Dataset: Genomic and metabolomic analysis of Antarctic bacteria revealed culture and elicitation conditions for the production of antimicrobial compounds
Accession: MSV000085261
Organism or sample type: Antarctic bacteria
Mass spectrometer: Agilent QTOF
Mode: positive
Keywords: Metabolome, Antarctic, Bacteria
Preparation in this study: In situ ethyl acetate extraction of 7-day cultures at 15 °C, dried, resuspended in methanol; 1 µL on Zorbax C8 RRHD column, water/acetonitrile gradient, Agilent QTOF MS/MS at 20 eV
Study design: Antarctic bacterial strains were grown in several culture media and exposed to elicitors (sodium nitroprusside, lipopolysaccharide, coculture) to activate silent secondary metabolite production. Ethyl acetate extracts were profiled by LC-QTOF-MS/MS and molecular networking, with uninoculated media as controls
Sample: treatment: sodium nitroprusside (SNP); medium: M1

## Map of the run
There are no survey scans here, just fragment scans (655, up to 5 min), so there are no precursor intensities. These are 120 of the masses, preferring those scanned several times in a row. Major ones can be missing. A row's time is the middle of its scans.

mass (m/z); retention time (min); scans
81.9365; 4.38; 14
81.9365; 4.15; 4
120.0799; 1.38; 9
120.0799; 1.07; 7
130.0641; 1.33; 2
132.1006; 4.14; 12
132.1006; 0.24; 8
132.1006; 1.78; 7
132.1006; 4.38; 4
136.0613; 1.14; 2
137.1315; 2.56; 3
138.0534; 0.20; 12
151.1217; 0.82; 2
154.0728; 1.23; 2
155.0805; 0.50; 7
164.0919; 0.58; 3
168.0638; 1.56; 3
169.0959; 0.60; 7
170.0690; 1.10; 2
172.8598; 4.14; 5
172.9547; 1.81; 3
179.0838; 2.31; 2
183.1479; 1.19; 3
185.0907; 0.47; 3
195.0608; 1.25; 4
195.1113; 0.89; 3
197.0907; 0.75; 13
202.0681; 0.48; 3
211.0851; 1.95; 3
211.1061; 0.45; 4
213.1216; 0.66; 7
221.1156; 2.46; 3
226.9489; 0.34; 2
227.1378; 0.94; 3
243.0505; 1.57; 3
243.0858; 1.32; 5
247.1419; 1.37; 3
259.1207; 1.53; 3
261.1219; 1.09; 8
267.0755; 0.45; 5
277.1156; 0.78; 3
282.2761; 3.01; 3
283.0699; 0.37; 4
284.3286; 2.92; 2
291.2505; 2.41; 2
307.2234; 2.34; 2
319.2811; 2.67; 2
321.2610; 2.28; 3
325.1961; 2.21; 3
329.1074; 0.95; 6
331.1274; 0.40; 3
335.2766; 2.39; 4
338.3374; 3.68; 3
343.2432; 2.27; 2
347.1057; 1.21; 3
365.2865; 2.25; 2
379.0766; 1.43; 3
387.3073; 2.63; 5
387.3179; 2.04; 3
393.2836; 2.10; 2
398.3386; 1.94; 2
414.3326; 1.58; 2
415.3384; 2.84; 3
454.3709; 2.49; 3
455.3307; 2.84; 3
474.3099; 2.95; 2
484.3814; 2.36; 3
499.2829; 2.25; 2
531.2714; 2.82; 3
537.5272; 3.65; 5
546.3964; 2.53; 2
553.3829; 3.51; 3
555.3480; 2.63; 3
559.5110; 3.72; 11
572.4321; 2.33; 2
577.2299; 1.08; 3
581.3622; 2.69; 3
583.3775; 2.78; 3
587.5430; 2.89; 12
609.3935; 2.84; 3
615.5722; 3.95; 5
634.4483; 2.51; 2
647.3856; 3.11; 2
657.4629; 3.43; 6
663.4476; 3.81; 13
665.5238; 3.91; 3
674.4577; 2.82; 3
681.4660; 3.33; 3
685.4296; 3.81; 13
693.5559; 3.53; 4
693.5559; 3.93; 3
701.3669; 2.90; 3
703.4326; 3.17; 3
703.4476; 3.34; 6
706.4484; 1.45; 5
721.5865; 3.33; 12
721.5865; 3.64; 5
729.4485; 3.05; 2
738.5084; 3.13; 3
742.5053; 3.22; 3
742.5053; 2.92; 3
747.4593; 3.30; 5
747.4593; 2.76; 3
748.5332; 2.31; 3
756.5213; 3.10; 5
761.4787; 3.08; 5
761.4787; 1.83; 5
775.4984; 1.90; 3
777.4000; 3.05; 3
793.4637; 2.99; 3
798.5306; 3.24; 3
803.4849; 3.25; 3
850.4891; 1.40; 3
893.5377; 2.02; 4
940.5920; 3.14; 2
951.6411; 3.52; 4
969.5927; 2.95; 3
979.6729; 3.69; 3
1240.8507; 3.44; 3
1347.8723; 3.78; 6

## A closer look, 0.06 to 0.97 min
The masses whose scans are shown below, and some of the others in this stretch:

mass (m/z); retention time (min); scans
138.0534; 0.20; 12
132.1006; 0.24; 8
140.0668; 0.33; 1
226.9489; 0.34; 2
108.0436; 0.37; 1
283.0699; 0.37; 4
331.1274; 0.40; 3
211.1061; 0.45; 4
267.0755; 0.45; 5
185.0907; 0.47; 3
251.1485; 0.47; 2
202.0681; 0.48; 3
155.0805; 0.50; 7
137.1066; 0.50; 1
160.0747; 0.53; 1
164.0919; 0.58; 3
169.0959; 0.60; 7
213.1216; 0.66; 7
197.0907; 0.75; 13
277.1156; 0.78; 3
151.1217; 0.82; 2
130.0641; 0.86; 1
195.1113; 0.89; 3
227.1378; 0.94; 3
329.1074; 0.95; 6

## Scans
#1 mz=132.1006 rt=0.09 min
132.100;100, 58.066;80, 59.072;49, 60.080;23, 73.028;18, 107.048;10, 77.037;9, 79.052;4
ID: C6H14NO2+; most likely C6H13NO2 as [M+H]+. No structure assigned. Confidence 0.90.
Peak formulas, by exact mass:
58.066: C3H8N+ (C3H6O2 lost)
60.080: C3H10N+ (C3H4O2 lost)
73.028: C3H5O2+ (C3H9N lost)
79.052: C6H7+ (2 H2O + NH3 lost)
132.100: C6H14NO2+ precursor
Ranked candidates for C6H13NO2 [M+H]+:
Beta-alanine betaine, C[N+](C)(C)CCC(=O)[O-] (0.56)
something else (0.44)

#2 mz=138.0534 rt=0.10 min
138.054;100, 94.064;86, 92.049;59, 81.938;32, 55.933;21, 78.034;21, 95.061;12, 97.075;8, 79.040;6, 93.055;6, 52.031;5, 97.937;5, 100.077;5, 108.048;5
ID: Composition C7H8NO2+; not identified further. Confidence 1.00.
Peak formulas, by exact mass:
78.034: C5H4N+ (C2H4O2 lost)
92.049: C6H6N+ (CH2O2 lost)
94.064: C6H8N+ (CO2 lost)
138.054: C7H8NO2+ precursor

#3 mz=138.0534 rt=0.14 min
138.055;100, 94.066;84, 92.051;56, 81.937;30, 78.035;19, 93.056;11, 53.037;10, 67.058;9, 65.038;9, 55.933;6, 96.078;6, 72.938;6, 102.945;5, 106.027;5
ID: Composition C7H8NO2+; not identified further. Confidence 1.00.
Peak formulas, by exact mass:
53.037: C4H5+ (C3H3NO2 lost)
65.038: C5H5+ (C2H3NO2 lost)
78.035: C5H4N+ (C2H4O2 lost)
92.051: C6H6N+ (CH2O2 lost)
94.066: C6H8N+ (CO2 lost)
138.055: C7H8NO2+ precursor

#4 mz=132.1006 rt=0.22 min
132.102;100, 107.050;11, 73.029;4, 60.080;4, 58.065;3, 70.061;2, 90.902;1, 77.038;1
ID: C6H14NO2+; most likely C6H13NO2 as [M+H]+. No structure assigned.

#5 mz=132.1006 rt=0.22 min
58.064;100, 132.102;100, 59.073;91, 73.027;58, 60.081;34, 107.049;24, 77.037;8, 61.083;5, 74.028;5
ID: C6H14NO2+; most likely C6H13NO2 as [M+H]+. No structure assigned. Confidence 0.90.
Peak formulas, by exact mass:
58.064: C3H8N+ (C3H6O2 lost)
60.081: C3H10N+ (C3H4O2 lost)
73.027: C3H5O2+ (C3H9N lost)
132.102: C6H14NO2+ precursor
Ranked candidates for C6H13NO2 [M+H]+:
Beta-alanine betaine, C[N+](C)(C)CCC(=O)[O-] (0.56)
something else (0.44)

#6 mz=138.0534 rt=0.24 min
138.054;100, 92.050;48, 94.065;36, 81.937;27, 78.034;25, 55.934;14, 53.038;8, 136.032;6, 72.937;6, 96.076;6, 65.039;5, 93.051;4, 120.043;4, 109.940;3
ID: Composition C7H8NO2+; not identified further. Confidence 1.00. Likely class: Pyridines and derivatives.
Peak formulas, by exact mass:
53.038: C4H5+ (C3H3NO2 lost)
65.039: C5H5+ (C2H3NO2 lost)
78.034: C5H4N+ (C2H4O2 lost)
92.050: C6H6N+ (CH2O2 lost)
94.065: C6H8N+ (CO2 lost)
120.043: C7H6NO+ (H2O lost)
138.054: C7H8NO2+ precursor

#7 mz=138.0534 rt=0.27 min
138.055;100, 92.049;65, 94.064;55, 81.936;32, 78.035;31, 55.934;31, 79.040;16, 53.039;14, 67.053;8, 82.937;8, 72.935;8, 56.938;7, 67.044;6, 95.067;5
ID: Composition C7H8NO2+; not identified further. Confidence 1.00. Likely class: Pyridines and derivatives.
Peak formulas, by exact mass:
53.039: C4H5+ (C3H3NO2 lost)
67.053: C5H7+ (C2HNO2 lost)
78.035: C5H4N+ (C2H4O2 lost)
92.049: C6H6N+ (CH2O2 lost)
94.064: C6H8N+ (CO2 lost)
138.055: C7H8NO2+ precursor

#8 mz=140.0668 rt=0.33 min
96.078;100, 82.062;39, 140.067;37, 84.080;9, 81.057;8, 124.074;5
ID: C5H11NNaO2+; most likely C5H11NO2 as [M+Na]+. No structure assigned. A better scan would help confirm this. Confidence 0.74.
Peak formulas, by exact mass:
82.062: C3H9NNa+ (C2H2O2 lost)
96.078: C4H11NNa+ (CO2 lost)
140.067: C5H11NNaO2+ precursor

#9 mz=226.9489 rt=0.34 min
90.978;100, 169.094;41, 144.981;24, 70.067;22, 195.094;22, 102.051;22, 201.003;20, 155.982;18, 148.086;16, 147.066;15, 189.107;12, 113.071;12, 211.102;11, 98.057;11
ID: Likely salt cluster ion. A better scan would help confirm this. Confidence 0.95.

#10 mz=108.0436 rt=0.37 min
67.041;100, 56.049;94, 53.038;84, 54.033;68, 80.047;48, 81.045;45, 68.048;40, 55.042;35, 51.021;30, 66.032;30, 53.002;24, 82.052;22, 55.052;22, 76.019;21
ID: Composition C6H6NO+; not identified further. A better scan would help confirm this. Confidence 0.98.
Peak formulas, by exact mass:
53.002: C3HO+ (C3H5N lost)
53.038: C4H5+ (C2HNO lost)
54.033: C3H4N+ (C3H2O lost)
66.032: C4H4N+ (C2H2O lost)

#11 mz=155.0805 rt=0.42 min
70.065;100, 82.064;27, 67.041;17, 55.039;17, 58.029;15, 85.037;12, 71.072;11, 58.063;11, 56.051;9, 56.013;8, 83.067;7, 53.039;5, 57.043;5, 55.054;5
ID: C7H11N2O2+; most likely C7H10N2O2 as [M+H]+. No structure assigned. Confidence 0.97. Likely class: Carboxylic acids and derivatives.
Peak formulas, by exact mass:
53.039: C4H5+
55.054: C4H7+
56.013: C2H2NO+ (C5H9NO lost)
58.029: C2H4NO+ (C5H7NO lost)
70.065: C4H8N+ (C3H3NO2 lost)
82.064: C5H8N+ (C2H3NO2 lost)
Ranked candidates for C7H10N2O2 [M+H]+:
Cyclo-prolylglycine, O=C1NCC(=O)N2CCCC12 (0.37)
3-prop-2-enylpiperazine-2,5-dione, C=CCC1NC(=O)CNC1=O (0.15)
3-propan-2-ylidenepiperazine-2,5-dione, CC(C)=C1NC(=O)CNC1=O (0.06)
6,7,8,8a-tetrahydro-4H-pyrrolo[1,2-a]pyrazine-1,3-dione, O=C1CN2CCCC2C(=O)N1 (0.03)
something else (0.39)

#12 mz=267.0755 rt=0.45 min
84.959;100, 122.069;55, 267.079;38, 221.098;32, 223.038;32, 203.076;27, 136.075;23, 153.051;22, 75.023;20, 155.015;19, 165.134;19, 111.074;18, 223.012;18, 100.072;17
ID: Ion formula probably C10H16N2NaO3S+. A better scan would help confirm this. Confidence 0.69.
Peak formulas, by exact mass:
136.075: C8H10NO+
153.051: C6H10NaO3+
155.015: C7H7O2S+
203.076: C9H12N2NaO2+ (CH4OS lost)
223.038: C9H12NaO3S+ (CH4N2 lost)
267.079: C10H16N2NaO3S+ precursor
Ranked candidates for C10H16N2O3S [M+Na]+:
Cyclo(L-Pro-OMet), C[S+]([O-])CCC1NC(=O)C2CCCN2C1=O (0.26)
something else (0.74)

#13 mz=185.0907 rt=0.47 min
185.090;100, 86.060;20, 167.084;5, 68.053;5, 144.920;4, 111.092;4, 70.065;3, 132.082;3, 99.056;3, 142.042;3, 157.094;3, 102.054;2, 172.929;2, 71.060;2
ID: Ion formula probably C8H13N2O3+. Confidence 0.62.
Peak formulas, by exact mass:
70.065: C4H8N+
71.060: C3H7N2+
86.060: C4H8NO+ (C4H5NO2 lost)
99.056: C4H7N2O+ (C4H6O2 lost)
102.054: C4H8NO2+ (C4H5NO lost)
111.092: C6H11N2+ (C2H2O3 lost)
185.090: C8H13N2O3+ precursor
Ranked candidates for C8H12N2O3 [M+H]+:
S,R,R-cyclo(Ala, OHPro), CC1N=C(O)C2CC(O)CN2C1=O (0.11)
something else (0.89)

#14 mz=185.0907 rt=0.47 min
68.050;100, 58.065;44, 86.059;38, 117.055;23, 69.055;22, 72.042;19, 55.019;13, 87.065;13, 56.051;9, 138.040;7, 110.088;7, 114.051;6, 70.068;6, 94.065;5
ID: C8H13N2O3+; most likely C8H12N2O3 as [M+H]+. No structure assigned. Confidence 0.91.
Peak formulas, by exact mass:
55.019: C3H3O+
58.065: C3H8N+
68.050: C4H6N+
86.059: C4H8NO+ (C4H5NO2 lost)
94.065: C6H8N+ (C2H5NO3 lost)
117.055: C5H9O3+ (C3H4N2 lost)
Ranked candidates for C8H12N2O3 [M+H]+:
S,R,R-cyclo(Ala, OHPro), CC1N=C(O)C2CC(O)CN2C1=O (0.20)
something else (0.80)

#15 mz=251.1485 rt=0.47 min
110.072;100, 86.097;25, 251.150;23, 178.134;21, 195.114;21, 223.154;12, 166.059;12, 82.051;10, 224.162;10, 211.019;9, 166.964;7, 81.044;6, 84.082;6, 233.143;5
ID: Ion formula probably C12H19N4O2+. Confidence 0.87.
Peak formulas, by exact mass:
81.044: C4H5N2+
84.082: C5H10N+
86.097: C5H12N+
110.072: C5H8N3+
166.059: C7H8N3O2+ (C5H11N lost)
178.134: C10H16N3+ (C2H3NO2 lost)
195.114: C10H15N2O2+ (C2H4N2 lost)
223.154: C11H19N4O+ (CO lost)
251.150: C12H19N4O2+ precursor

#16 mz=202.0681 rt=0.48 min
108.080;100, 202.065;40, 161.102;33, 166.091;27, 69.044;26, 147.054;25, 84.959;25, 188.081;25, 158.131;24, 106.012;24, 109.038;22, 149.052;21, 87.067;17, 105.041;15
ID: Losses from the precursor: HCl to 166.091. Low-mass fragments fit 69.044 C3H5N2+.

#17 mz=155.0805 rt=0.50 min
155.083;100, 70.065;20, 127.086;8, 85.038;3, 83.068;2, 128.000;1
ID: C7H11N2O2+; most likely C7H10N2O2 as [M+H]+. No structure assigned. Confidence 0.92. Likely class: Carboxylic acids and derivatives.
Peak formulas, by exact mass:
70.065: C4H8N+ (C3H3NO2 lost)
85.038: C3H5N2O+ (C4H6O lost)
127.086: C6H11N2O+ (CO lost)
155.083: C7H11N2O2+ precursor
Ranked candidates:
Cyclo-prolylglycine, O=C1NCC(=O)N2CCCC12 as [M+H]+ (0.37)
Glycyl-L-proline, NCC(=O)N1CCCC1C(=O)O as [M+H-H2O]+ (0.04)
3-prop-2-enylpiperazine-2,5-dione, C=CCC1NC(=O)CNC1=O as [M+H]+ (0.04)
something else (0.55)

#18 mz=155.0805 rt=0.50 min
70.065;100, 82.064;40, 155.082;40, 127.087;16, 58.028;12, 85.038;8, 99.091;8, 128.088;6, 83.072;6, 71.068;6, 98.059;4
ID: Likely Cyclo-prolylglycine, O=C1NCC(=O)N2CCCC12 or a close isomer (C7H10N2O2, [M+H]+). Confidence 0.88. Likely class: Carboxylic acids and derivatives.
Peak formulas, by exact mass:
58.028: C2H4NO+ (C5H7NO lost)
70.065: C4H8N+ (C3H3NO2 lost)
82.064: C5H8N+ (C2H3NO2 lost)
85.038: C3H5N2O+ (C4H6O lost)
98.059: C5H8NO+ (C2H3NO lost)
99.091: C5H11N2+ (C2O2 lost)
127.087: C6H11N2O+ (CO lost)
155.082: C7H11N2O2+ precursor

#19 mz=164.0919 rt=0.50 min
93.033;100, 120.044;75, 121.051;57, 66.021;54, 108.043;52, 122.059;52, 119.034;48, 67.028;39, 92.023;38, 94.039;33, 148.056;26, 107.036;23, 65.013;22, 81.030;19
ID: Tentative: 6-dimethylaminopurine (C7H9N5, [M+H]+), CN(C)c1ncnc2[nH]cnc12, or a close isomer. Belongs to Organoheterocyclic compounds > Imidazopyrimidines.
Peak formulas, by exact mass:
65.013: C3HN2+ (C4H9N3 lost)
67.028: C3H3N2+ (C4H7N3 lost)
92.023: C4H2N3+ (C3H8N2 lost)
94.039: C4H4N3+ (C3H6N2 lost)
107.036: C4H3N4+ (C3H7N lost)
119.034: C5H3N4+ (C2H7N lost)
121.051: C5H5N4+ (C2H5N lost)

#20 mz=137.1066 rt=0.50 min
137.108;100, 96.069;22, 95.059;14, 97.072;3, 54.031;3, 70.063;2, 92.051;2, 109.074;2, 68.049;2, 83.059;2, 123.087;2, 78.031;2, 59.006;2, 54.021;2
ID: C8H13N2+; most likely C8H12N2 as [M+H]+. No structure assigned. Confidence 0.98.
Peak formulas, by exact mass:
68.049: C4H6N+ (C4H7N lost)
83.059: C4H7N2+ (C4H6 lost)
92.051: C6H6N+ (C2H7N lost)
95.059: C5H7N2+ (C3H6 lost)
109.074: C6H9N2+ (C2H4 lost)
137.108: C8H13N2+ precursor

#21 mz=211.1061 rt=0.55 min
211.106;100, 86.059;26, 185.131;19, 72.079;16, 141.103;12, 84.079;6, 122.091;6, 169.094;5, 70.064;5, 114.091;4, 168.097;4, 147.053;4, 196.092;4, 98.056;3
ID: C10H15N2O3+; most likely C10H14N2O3 as [M+H]+. No structure assigned. A better scan would help confirm this. Confidence 0.75.
Peak formulas, by exact mass:
70.064: C4H8N+
72.079: C4H10N+
84.079: C5H10N+
86.059: C4H8NO+
114.091: C6H12NO+ (C4H3NO2 lost)
141.103: C7H13N2O+ (C3H2O2 lost)
211.106: C10H15N2O3+ precursor
Ranked candidates for C10H14N2O3 [M+H]+:
Cyclic-Pro-hyp, O=C1C2CC(O)CN2C(=O)C2CCCN12 (0.28)
Pelopurin A, O=C1C2CCCN2C(=O)C2(O)CCCN12 (0.03)
something else (0.69)

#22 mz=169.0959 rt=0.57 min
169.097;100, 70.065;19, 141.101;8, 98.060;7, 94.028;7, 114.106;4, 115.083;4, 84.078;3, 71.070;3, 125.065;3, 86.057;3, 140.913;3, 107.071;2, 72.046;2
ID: C8H13N2O2+; most likely C8H12N2O2 as [M+H]+. No structure assigned. Confidence 0.92.
Peak formulas, by exact mass:
70.065: C4H8N+ (C4H5NO2 lost)
72.046: C3H6NO+ (C5H7NO lost)
94.028: C5H4NO+ (C3H9NO lost)
98.060: C5H8NO+ (C3H5NO lost)
141.101: C7H13N2O+ (CO lost)
169.097: C8H13N2O2+ precursor
Ranked candidates for C8H12N2O2 [M+H]+:
Cyclo(-Ala-Pro), CC1N=C(O)C2CCCN2C1=O (0.26)
something else (0.74)

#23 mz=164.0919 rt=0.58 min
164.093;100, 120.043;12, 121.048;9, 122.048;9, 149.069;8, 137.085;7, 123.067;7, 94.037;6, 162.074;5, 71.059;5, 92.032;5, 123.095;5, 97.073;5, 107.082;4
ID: Composition C7H10N5+; not identified further.

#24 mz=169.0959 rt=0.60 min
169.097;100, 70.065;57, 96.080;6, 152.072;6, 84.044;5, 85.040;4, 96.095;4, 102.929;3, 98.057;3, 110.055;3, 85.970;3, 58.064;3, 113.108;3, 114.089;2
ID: C8H13N2O2+; most likely C8H12N2O2 as [M+H]+. No structure assigned. Confidence 0.98.
Peak formulas, by exact mass:
58.064: C3H8N+
70.065: C4H8N+ (C4H5NO2 lost)
84.044: C4H6NO+ (C4H7NO lost)
85.040: C3H5N2O+ (C5H8O lost)
96.080: C6H10N+ (C2H3NO2 lost)
113.108: C6H13N2+ (C2O2 lost)
169.097: C8H13N2O2+ precursor
Ranked candidates for C8H12N2O2 [M+H]+:
Cyclo(-Ala-Pro), CC1N=C(O)C2CCCN2C1=O (0.22)
something else (0.78)

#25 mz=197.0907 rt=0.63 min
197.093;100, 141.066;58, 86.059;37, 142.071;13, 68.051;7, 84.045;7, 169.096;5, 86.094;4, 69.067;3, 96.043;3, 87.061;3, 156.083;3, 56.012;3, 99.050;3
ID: Composition C9H13N2O3+; not identified further. Confidence 0.99.
Peak formulas, by exact mass:
56.012: C2H2NO+
84.045: C4H6NO+
86.059: C4H8NO+
96.043: C5H6NO+
141.066: C6H9N2O2+ (C3H4O lost)
169.096: C8H13N2O2+ (CO lost)
197.093: C9H13N2O3+ precursor
Ranked candidates:
CC=C1NC(=O)C2CC(O)CN2C1=O as [M+H]+ (in silico) (0.11)
O=C1NC(CCO)C(=O)N2CC(O)CC12 as [M+H-H2O]+ (0.05)
something else (0.84)

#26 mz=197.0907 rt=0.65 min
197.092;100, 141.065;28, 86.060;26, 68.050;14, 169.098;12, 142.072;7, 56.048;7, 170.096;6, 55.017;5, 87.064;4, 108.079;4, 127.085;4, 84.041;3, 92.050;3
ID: Composition C9H13N2O3+; not identified further. Confidence 0.99.
Peak formulas, by exact mass:
55.017: C3H3O+
56.048: C3H6N+
68.050: C4H6N+
86.060: C4H8NO+
92.050: C6H6N+
108.079: C7H10N+ (C2H3NO3 lost)
127.085: C6H11N2O+ (C3H2O2 lost)
141.065: C6H9N2O2+ (C3H4O lost)
197.092: C9H13N2O3+ precursor
Ranked candidates:
CC=C1NC(=O)C2CC(O)CN2C1=O as [M+H]+ (in silico) (0.11)
O=C1NC(CCO)C(=O)N2CC(O)CC12 as [M+H-H2O]+ (0.05)
something else (0.84)

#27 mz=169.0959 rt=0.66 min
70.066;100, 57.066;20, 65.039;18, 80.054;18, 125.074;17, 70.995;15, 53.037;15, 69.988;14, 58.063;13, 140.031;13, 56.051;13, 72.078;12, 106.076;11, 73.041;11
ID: C8H13N2O2+; most likely C8H12N2O2 as [M+H]+. No structure assigned. Confidence 0.93.
Peak formulas, by exact mass:
53.037: C4H5+
56.051: C3H6N+
65.039: C5H5+
70.066: C4H8N+ (C4H5NO2 lost)

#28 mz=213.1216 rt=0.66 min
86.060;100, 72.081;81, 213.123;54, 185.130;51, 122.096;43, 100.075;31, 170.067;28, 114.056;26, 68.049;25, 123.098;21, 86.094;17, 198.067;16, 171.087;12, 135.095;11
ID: C10H17N2O3+; most likely C10H16N2O3 as [M+H]+. No structure assigned. Confidence 0.96. Likely class: Carboxylic acids and derivatives.
Peak formulas, by exact mass:
68.049: C4H6N+
72.081: C4H10N+
86.060: C4H8NO+
100.075: C5H10NO+
122.096: C8H12N+ (C2H5NO3 lost)
213.123: C10H17N2O3+ precursor
Ranked candidates for C10H16N2O3 [M+H]+:
CC(C)C1NC(=O)C2CC(O)CN2C1=O (0.48)
CC(C)C1NC(=O)C2C(O)CCN2C1=O (0.06)
something else (0.46)

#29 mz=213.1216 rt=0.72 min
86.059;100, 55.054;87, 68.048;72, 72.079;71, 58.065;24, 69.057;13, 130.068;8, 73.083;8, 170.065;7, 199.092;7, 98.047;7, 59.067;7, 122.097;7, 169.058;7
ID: C10H17N2O3+; most likely C10H16N2O3 as [M+H]+. No structure assigned. Confidence 0.96. Likely class: Carboxylic acids and derivatives.
Peak formulas, by exact mass:
55.054: C4H7+
58.065: C3H8N+
68.048: C4H6N+
72.079: C4H10N+
86.059: C4H8NO+
122.097: C8H12N+ (C2H5NO3 lost)
Ranked candidates for C10H16N2O3 [M+H]+:
CC(C)C1NC(=O)C2CC(O)CN2C1=O (0.49)
CC(C)C1NC(=O)C2C(O)CCN2C1=O (0.10)
something else (0.41)

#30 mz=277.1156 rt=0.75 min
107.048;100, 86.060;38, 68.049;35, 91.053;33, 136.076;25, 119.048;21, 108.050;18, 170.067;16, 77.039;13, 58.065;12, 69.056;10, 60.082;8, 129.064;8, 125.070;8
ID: Likely cyclo(3-Hydroxy-Pro-Tyr), O=C1NC(Cc2ccc(O)cc2)C(=O)N2CC(O)CC12 or a close isomer (C14H16N2O4, [M+H]+). Confidence 0.71.
Peak formulas, by exact mass:
58.065: C3H8N+
60.082: C3H10N+
68.049: C4H6N+
77.039: C6H5+
86.060: C4H8NO+
91.053: C7H7+
107.048: C7H7O+
119.048: C8H7O+
125.070: C6H9N2O+
129.064: C5H9N2O2+
136.076: C8H10NO+

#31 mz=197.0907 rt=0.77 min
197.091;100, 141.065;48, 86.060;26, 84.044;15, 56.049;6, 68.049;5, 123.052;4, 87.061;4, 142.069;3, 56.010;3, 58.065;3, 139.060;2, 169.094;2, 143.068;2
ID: Composition C9H13N2O3+; not identified further. Confidence 0.99.
Peak formulas, by exact mass:
56.049: C3H6N+
58.065: C3H8N+
68.049: C4H6N+
84.044: C4H6NO+
86.060: C4H8NO+
141.065: C6H9N2O2+ (C3H4O lost)
197.091: C9H13N2O3+ precursor
Ranked candidates:
CC=C1NC(=O)C2CC(O)CN2C1=O as [M+H]+ (in silico) (0.11)
O=C1NC(CCO)C(=O)N2CC(O)CC12 as [M+H-H2O]+ (0.05)
something else (0.84)

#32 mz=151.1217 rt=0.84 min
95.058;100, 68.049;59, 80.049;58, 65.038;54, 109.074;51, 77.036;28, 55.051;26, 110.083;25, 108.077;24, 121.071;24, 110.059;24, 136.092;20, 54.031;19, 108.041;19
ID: Ion formula probably C9H15N2+. Much of the strong signal is not assigned to this ion.

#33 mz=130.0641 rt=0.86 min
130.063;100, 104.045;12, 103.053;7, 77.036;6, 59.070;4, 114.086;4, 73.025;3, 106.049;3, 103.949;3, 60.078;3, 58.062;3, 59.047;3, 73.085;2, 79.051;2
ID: Losses from the precursor: HCN to 103.053.

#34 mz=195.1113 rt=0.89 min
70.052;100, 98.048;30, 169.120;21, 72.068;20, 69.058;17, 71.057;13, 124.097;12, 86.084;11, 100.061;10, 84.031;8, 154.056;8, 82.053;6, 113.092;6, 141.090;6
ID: Ion formula probably C10H15N2O2+. A better scan would help confirm this. Confidence 0.76.
Peak formulas, by exact mass:
141.090: C8H13O2+ (C2H2N2 lost)
Ranked candidates for C10H14N2O2 [M+H]+:
O=C1C2CCCN2C(=O)C2CCCN12 (0.15)
something else (0.85)

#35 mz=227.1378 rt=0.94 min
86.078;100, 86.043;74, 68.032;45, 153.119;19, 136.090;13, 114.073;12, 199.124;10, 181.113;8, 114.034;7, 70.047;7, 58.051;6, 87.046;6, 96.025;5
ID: Composition C11H19N2O3+; not identified further. A better scan would help confirm this. Much of the strong signal is not assigned to this ion.

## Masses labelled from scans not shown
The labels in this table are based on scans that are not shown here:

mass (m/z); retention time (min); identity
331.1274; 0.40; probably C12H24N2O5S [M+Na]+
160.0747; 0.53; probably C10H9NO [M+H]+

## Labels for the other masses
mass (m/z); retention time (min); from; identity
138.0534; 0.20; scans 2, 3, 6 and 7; C7H8NO2+
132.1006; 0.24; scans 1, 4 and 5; probably C6H13NO2 [M+H]+
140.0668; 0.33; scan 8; probably C5H11NO2 [M+Na]+
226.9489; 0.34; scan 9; probably a salt cluster ion
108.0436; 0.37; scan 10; probably C6H6NO+
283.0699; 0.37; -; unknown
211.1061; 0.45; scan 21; probably C10H14N2O3 [M+H]+
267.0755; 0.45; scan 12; tentatively C10H16N2NaO3S+
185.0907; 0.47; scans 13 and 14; probably C8H12N2O3 [M+H]+
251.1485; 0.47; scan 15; tentatively C12H19N4O2+
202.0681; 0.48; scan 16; unknown
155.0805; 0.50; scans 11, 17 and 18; likely Cyclo-prolylglycine or an isomer, C7H10N2O2 [M+H]+
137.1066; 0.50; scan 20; probably C8H12N2 [M+H]+
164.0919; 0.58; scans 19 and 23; tentatively 6-dimethylaminopurine or an isomer, C7H9N5 [M+H]+
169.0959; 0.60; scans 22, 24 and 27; probably C8H12N2O2 [M+H]+
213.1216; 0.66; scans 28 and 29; probably C10H16N2O3 [M+H]+
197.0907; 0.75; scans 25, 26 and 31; C9H13N2O3+
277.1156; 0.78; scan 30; likely cyclo(3-Hydroxy-Pro-Tyr) or an isomer, C14H16N2O4 [M+H]+
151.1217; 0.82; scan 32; tentatively C9H15N2+ (the spectrum may be mixed)
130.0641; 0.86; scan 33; unknown
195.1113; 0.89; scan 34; tentatively C10H15N2O2+
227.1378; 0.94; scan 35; probably C11H19N2O3+ (the spectrum may be mixed)
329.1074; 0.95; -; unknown